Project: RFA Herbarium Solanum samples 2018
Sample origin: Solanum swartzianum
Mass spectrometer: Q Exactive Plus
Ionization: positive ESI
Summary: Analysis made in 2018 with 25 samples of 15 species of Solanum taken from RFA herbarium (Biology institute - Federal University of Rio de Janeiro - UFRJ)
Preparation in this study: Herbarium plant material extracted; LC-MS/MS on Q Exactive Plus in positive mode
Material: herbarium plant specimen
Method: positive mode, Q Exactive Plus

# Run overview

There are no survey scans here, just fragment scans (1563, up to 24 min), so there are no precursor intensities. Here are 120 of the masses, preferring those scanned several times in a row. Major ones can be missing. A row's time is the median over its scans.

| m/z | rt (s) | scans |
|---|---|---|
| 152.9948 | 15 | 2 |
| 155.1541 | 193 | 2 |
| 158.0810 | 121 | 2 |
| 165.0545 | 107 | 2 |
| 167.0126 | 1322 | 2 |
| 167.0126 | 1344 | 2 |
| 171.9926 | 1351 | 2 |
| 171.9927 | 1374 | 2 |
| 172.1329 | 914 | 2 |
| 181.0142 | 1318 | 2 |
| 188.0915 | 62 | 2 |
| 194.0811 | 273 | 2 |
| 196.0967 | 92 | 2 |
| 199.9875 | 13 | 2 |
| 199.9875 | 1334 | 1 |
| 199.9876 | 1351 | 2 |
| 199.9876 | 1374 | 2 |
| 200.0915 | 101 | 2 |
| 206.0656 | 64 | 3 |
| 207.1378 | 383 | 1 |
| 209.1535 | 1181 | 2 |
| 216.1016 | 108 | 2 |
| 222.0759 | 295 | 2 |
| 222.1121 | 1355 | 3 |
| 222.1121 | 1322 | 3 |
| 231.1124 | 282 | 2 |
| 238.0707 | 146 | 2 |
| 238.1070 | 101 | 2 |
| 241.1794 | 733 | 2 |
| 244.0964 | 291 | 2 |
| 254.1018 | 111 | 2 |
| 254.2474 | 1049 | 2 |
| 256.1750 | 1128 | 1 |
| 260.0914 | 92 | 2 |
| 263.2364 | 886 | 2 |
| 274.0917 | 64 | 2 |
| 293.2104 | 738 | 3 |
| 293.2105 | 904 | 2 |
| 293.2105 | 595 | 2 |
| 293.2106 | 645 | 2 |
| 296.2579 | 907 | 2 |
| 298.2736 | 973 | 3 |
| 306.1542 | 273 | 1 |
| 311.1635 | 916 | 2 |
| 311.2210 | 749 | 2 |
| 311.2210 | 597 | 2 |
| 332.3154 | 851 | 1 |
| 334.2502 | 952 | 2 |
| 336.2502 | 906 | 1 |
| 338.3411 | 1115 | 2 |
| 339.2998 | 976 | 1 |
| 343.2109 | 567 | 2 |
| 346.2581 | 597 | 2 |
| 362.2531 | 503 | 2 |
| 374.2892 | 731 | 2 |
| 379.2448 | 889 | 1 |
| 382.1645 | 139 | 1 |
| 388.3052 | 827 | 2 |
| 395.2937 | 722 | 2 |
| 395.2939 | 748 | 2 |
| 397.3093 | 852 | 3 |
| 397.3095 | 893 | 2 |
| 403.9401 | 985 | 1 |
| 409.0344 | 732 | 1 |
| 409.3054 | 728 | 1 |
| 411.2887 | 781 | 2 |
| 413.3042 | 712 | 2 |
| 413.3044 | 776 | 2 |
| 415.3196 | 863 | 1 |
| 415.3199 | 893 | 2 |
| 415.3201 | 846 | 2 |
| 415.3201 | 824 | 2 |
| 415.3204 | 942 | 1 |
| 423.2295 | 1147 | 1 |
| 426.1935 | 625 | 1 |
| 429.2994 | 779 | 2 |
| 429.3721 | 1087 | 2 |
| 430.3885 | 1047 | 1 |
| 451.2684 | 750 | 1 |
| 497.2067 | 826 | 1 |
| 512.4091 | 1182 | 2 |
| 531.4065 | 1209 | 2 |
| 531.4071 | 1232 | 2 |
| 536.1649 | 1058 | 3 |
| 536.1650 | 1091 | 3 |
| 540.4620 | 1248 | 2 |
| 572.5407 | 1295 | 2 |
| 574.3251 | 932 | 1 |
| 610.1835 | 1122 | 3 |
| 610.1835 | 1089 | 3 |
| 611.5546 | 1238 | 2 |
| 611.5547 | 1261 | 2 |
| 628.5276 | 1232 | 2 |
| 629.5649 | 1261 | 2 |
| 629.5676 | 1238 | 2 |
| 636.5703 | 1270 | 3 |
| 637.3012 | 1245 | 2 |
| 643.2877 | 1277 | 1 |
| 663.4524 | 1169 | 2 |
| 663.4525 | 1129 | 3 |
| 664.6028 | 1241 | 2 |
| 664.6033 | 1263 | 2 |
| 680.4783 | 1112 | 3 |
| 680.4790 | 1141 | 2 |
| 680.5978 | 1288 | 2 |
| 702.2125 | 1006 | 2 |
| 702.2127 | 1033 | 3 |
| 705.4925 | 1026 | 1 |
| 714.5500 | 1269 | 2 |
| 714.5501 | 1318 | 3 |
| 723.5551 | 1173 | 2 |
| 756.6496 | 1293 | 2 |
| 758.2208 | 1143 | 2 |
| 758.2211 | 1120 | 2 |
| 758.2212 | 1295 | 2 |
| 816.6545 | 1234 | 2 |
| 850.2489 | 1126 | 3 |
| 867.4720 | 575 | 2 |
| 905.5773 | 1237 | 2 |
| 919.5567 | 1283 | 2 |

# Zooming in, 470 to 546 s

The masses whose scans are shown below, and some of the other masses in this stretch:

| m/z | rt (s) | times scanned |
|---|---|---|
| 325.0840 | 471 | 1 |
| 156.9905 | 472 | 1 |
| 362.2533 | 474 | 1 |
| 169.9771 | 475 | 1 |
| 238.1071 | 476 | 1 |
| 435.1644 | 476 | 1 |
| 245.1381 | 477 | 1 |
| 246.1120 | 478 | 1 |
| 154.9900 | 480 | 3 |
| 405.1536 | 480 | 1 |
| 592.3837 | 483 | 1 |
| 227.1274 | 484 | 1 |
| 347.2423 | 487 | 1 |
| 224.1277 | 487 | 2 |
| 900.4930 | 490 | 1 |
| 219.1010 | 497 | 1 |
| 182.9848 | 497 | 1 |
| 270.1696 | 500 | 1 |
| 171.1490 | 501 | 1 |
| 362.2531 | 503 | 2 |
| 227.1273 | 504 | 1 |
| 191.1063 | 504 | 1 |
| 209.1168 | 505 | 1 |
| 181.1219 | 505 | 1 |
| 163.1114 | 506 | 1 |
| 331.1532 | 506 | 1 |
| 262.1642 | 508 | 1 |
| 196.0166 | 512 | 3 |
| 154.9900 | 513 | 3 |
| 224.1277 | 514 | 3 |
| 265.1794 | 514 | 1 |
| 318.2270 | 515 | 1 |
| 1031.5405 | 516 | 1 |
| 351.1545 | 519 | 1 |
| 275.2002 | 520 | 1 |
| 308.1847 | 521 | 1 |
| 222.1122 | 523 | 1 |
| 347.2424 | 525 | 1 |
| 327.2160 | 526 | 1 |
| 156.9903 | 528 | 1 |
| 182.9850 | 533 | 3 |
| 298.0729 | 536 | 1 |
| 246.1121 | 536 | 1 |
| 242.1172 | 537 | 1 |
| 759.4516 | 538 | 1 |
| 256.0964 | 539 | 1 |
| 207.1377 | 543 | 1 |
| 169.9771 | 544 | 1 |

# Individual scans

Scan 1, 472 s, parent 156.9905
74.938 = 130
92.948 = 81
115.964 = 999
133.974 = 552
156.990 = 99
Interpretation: Likely inorganic or metal-containing ion.

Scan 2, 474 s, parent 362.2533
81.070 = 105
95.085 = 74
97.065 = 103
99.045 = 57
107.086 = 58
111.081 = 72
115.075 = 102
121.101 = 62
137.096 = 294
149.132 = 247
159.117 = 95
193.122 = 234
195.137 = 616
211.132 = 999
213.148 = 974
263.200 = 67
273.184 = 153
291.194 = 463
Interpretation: Likely formula C18H32O6 ([M+NH4]+, ion C18H36NO6+). This scan alone may not settle the call.

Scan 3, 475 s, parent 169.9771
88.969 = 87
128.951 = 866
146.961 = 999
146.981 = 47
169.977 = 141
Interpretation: Likely inorganic or metal-containing ion.

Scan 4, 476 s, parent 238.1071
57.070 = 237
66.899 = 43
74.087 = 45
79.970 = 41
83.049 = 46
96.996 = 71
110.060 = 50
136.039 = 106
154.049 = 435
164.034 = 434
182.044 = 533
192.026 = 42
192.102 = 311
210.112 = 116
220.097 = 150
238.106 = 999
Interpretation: Peaks explained: 220.097 C12H14NO3+, 192.102 C11H14NO2+, 182.044 C8H8NO4+, 164.034 C8H6NO3+, 154.049 C7H8NO3+, 57.070 C4H9+. Likely formula C12H15NO4 ([M+H]+, ion C12H16NO4+).

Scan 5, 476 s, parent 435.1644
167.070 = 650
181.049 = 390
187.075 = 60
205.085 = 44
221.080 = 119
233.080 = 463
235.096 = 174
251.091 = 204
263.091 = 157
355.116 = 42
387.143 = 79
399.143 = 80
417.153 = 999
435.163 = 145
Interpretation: Precursor loses H2O to 417.153. Fragments: 417.153 C22H25O8+, 167.070 C9H11O3+. Tentatively Ciwujiatone, COc1cc(C(=O)C2COC(c3cc(OC)c(O)c(OC)c3)C2CO)cc(OC)c1O or a related isomer (C22H26O9, [M+H]+).
Ranked candidates for C22H26O9 [M+H]+:
  Ciwujiatone, COc1cc(C(=O)C2COC(c3cc(OC)c(O)c(OC)c3)C2CO)cc(OC)c1O: 0.39
  COc1cc(C2OCC3C2COC3(O)c2cc(OC)c(O)c(OC)c2)cc(OC)c1O (in silico): 0.03
  none of these: 0.58

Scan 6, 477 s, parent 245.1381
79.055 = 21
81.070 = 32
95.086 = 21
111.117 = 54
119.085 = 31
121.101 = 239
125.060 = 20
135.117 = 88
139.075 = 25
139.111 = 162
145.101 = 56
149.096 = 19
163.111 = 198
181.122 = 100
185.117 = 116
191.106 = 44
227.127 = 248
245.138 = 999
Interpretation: Fragment formulas: 227.127 C12H19O4+, 185.117 C10H17O3+, 181.122 C11H17O2+, 163.111 C11H15O+, 139.111 C9H15O+, 121.101 C9H13+. Likely formula C12H20O5 ([M+H]+, ion C12H21O5+).
Ranked candidates for C12H20O5 [M+H]+:
  Pandangolide 1a, CC1CCCCCC(O)C(=O)C(O)CC(=O)O1: 0.09
  6-[5-(carboxymethyl)oxolan-2-yl]hexanoic acid, O=C(O)CCCCCC1CCC(CC(=O)O)O1: 0.05
  O=C(O)CCCCCCCC1OC(=O)CC1O: 0.03
  none of these: 0.83

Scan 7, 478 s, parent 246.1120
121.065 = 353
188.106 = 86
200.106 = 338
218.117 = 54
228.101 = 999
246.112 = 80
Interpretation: Assigned product ions: 228.101 C14H14NO2+, 218.117 C13H16NO2+, 200.106 C13H14NO+, 188.106 C12H14NO+, 121.065 C8H9O+. Composition C14H16NO3+; not identified further.

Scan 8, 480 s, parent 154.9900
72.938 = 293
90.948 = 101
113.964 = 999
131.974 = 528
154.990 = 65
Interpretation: Likely inorganic or metal-containing ion.

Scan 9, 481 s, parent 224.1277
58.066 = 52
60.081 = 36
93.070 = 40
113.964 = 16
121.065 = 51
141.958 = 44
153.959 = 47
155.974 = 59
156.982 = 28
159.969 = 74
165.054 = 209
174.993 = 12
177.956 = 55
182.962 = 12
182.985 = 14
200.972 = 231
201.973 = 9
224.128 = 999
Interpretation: Precursor loses C3H9N to 165.054. Assigned product ions: 165.054 C9H9O3+, 121.065 C8H9O+, 58.066 C3H8N+. Best ion formula, uncertain: C12H18NO3+.

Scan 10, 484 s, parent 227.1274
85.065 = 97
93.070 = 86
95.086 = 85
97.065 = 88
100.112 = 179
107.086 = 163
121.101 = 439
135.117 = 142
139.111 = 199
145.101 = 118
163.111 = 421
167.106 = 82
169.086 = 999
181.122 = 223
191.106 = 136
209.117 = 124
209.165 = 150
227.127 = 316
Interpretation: Fragment formulas: 181.122 C11H17O2+, 169.086 C9H13O3+, 163.111 C11H15O+, 139.111 C9H15O+, 121.101 C9H13+, 107.086 C8H11+. Likely formula C12H18O4 ([M+H]+, ion C12H19O4+).

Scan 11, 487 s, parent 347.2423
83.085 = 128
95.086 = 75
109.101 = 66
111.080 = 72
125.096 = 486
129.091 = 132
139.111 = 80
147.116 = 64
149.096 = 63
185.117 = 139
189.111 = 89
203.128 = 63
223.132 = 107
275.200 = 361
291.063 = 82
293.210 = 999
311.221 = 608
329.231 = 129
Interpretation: Fragments: 311.221 C18H31O4+, 293.210 C18H29O3+, 275.200 C18H27O2+, 125.096 C8H13O+. Likely formula C18H34O6 ([M+H]+, ion C18H35O6+).

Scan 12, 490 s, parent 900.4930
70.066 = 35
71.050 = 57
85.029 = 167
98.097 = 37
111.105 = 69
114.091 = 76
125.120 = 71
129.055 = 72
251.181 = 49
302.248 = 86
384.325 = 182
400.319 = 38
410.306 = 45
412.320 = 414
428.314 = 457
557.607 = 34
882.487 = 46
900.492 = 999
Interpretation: Best ion formula, uncertain: C45H74NO17+. This ion alone may not settle the call.

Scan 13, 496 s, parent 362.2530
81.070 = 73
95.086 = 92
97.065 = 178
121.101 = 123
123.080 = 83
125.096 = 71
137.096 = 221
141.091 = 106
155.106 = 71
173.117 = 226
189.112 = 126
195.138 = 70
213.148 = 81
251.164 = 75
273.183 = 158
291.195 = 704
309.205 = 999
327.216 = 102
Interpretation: Precursor loses H2O + NH3 to 327.216. Fragment formulas: 309.205 C18H29O4+, 291.195 C18H27O3+, 189.112 C9H17O4+, 173.117 C9H17O3+, 137.096 C9H13O+, 97.065 C6H9O+. Likely formula C18H32O6 ([M+NH4]+, ion C18H36NO6+).
Ranked candidates for C18H32O6 [M+NH4]+:
  delta14-10-PhytoF, CCC(O)C=CC1OC(C(O)CCCCCCCC(=O)O)CC1O: 0.13
  delta14-9-PhytoF, CCC(O)C=CC(O)C1CC(O)C(CCCCCCCC(=O)O)O1: 0.09
  delta10-13-PhytoF, CCC1OC(C(O)C=CC(O)CCCCCCCC(=O)O)CC1O: 0.04
  FA 18:2+4O, CCC(O)C1CC(O)C(C=CC(O)CCCCCCCC(=O)O)O1: 0.04
  none of these: 0.70

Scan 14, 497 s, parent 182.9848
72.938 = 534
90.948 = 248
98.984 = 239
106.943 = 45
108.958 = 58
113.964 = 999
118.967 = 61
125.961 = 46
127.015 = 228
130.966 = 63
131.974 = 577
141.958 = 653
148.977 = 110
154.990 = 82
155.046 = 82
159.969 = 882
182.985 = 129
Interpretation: Likely inorganic or metal-containing ion.

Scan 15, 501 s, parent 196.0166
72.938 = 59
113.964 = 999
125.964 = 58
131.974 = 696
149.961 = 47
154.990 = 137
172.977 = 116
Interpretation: Likely inorganic or metal-containing ion.

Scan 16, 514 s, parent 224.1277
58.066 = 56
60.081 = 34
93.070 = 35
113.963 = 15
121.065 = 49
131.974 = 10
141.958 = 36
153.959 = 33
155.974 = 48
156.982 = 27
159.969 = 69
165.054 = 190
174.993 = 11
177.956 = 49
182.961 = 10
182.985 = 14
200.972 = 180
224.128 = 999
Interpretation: Precursor loses C3H9N to 165.054. Assigned ions: 165.054 C9H9O3+, 58.066 C3H8N+. Best ion formula, uncertain: C12H18NO3+.

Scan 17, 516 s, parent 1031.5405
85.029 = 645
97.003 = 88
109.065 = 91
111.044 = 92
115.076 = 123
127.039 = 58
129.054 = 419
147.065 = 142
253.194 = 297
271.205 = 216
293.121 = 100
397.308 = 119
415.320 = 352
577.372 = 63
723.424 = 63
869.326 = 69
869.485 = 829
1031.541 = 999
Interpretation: Assigned product ions: 415.320 C27H43O3+, 253.194 C19H25+, 129.054 C6H9O3+, 85.029 C4H5O2+. Composition C51H83O21+; not identified further.

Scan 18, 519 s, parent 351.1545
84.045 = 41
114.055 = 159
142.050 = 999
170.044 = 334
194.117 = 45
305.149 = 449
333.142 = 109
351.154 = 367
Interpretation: Likely formula C17H22N2O6 ([M+H]+, ion C17H23N2O6+). Likely class: Carboxylic acids and derivatives.

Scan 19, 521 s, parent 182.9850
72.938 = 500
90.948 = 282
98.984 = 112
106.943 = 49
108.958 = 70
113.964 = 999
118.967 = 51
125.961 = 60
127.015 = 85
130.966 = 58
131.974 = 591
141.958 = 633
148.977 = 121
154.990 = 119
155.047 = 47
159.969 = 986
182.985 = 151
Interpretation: Likely inorganic or metal-containing ion.

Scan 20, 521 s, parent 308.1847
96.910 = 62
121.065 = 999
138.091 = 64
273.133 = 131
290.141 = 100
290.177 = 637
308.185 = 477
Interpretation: Low-mass fragments fit 138.091 C8H12NO+, 121.065 C8H9O+.

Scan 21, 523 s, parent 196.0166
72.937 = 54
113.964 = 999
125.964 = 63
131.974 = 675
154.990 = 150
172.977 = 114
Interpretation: Likely inorganic or metal-containing ion.

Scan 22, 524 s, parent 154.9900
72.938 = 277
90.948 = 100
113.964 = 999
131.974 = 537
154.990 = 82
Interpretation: Likely inorganic or metal-containing ion.

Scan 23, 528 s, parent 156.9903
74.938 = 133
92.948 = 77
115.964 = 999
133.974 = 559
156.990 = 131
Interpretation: Likely inorganic or metal-containing ion.

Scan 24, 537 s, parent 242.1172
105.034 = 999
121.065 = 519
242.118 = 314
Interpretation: Assigned product ions: 121.065 C8H9O+, 105.034 C7H5O+. Composition C15H16NO2+; not identified further.

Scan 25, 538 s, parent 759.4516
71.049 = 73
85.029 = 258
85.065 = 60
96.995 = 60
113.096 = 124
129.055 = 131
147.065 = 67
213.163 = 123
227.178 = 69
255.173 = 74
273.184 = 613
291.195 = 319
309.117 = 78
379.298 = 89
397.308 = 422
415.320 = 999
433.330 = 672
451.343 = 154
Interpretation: Likely formula C39H66O14 ([M+H]+, ion C39H67O14+).

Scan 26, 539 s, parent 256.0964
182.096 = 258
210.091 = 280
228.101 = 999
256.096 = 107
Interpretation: Assigned ions: 228.101 C14H14NO2+, 210.091 C14H12NO+, 182.096 C13H12N+. Likely formula C15H13NO3 ([M+H]+, ion C15H14NO3+).
Ranked candidates for C15H13NO3 [M+H]+:
  O=Cc1ccc2n1C(Cc1ccccc1)C(=O)OC2: 0.31
  none of these: 0.69

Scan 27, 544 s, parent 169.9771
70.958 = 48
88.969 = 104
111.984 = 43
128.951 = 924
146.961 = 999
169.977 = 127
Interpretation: Likely inorganic or metal-containing ion.

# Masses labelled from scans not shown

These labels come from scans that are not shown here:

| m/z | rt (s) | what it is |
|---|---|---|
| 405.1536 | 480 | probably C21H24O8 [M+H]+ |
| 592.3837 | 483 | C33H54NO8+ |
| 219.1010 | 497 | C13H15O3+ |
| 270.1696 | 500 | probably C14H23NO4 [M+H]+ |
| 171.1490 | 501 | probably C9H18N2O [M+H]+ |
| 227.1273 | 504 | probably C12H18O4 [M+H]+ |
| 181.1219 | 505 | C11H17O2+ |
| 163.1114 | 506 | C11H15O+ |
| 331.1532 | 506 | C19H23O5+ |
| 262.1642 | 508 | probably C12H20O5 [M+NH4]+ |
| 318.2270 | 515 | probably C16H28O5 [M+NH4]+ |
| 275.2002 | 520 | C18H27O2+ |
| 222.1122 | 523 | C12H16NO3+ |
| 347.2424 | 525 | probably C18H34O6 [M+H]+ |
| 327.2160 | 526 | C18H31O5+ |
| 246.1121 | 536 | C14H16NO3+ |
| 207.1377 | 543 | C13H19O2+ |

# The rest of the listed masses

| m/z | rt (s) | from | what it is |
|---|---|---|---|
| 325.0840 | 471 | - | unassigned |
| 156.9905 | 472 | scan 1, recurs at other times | probably an inorganic or metal-containing ion (perhaps background, or a peak's tail) |
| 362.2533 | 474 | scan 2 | probably C18H32O6 [M+NH4]+ |
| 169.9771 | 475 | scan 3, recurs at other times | probably an inorganic or metal-containing ion (perhaps background, or a peak's tail) |
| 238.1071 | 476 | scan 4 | probably C12H15NO4 [M+H]+ |
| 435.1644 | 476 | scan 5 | tentatively Ciwujiatone or an isomer, C22H26O9 [M+H]+ |
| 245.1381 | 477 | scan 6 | probably C12H20O5 [M+H]+ |
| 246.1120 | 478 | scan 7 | C14H16NO3+ |
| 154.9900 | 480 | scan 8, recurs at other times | probably an inorganic or metal-containing ion (perhaps background, or a peak's tail) |
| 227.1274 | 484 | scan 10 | probably C12H18O4 [M+H]+ |
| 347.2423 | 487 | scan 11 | probably C18H34O6 [M+H]+ |
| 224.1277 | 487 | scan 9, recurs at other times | tentatively C12H18NO3+ (perhaps background, or a peak's tail) |
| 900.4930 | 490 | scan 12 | tentatively C45H74NO17+ |
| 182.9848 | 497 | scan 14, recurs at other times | probably an inorganic or metal-containing ion (perhaps background, or a peak's tail) |
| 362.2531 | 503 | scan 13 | probably C18H32O6 [M+NH4]+ |
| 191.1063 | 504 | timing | probably [M+H-2H2O]+ of the molecule that gives 227.1273 (C12H18O4) |
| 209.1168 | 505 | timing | probably [M+H-H2O]+ of the molecule that gives 227.1273 (C12H18O4) |
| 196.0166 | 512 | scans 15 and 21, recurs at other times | probably an inorganic or metal-containing ion (perhaps background, or a peak's tail) |
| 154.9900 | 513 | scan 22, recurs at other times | probably an inorganic or metal-containing ion (perhaps background, or a peak's tail) |
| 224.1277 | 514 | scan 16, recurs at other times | tentatively C12H18NO3+ (perhaps background, or a peak's tail) |
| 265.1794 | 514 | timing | probably [M+H-2H2O]+ of the molecule that gives 318.2270 (C16H28O5) |
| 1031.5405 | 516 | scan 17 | C51H83O21+ |
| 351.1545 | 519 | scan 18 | probably C17H22N2O6 [M+H]+ |
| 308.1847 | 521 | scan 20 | unassigned |
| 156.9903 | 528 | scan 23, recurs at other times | probably an inorganic or metal-containing ion (perhaps background, or a peak's tail) |
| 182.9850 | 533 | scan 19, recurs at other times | probably an inorganic or metal-containing ion (perhaps background, or a peak's tail) |
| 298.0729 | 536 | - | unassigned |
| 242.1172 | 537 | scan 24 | C15H16NO2+ |
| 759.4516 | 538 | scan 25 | probably C39H66O14 [M+H]+ |
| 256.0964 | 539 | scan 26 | probably C15H13NO3 [M+H]+ |
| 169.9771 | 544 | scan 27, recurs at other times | probably an inorganic or metal-containing ion (perhaps background, or a peak's tail) |

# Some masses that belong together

- At 504 s, 3 masses probably come from one molecule, C12H18O4: 227.1273 [M+H]+, 209.1168 [M+H-H2O]+ and 191.1063 [M+H-2H2O]+.
- At 515 s, 2 masses probably come from one molecule, C16H28O5: 318.2270 [M+NH4]+ and 265.1794 [M+H-2H2O]+.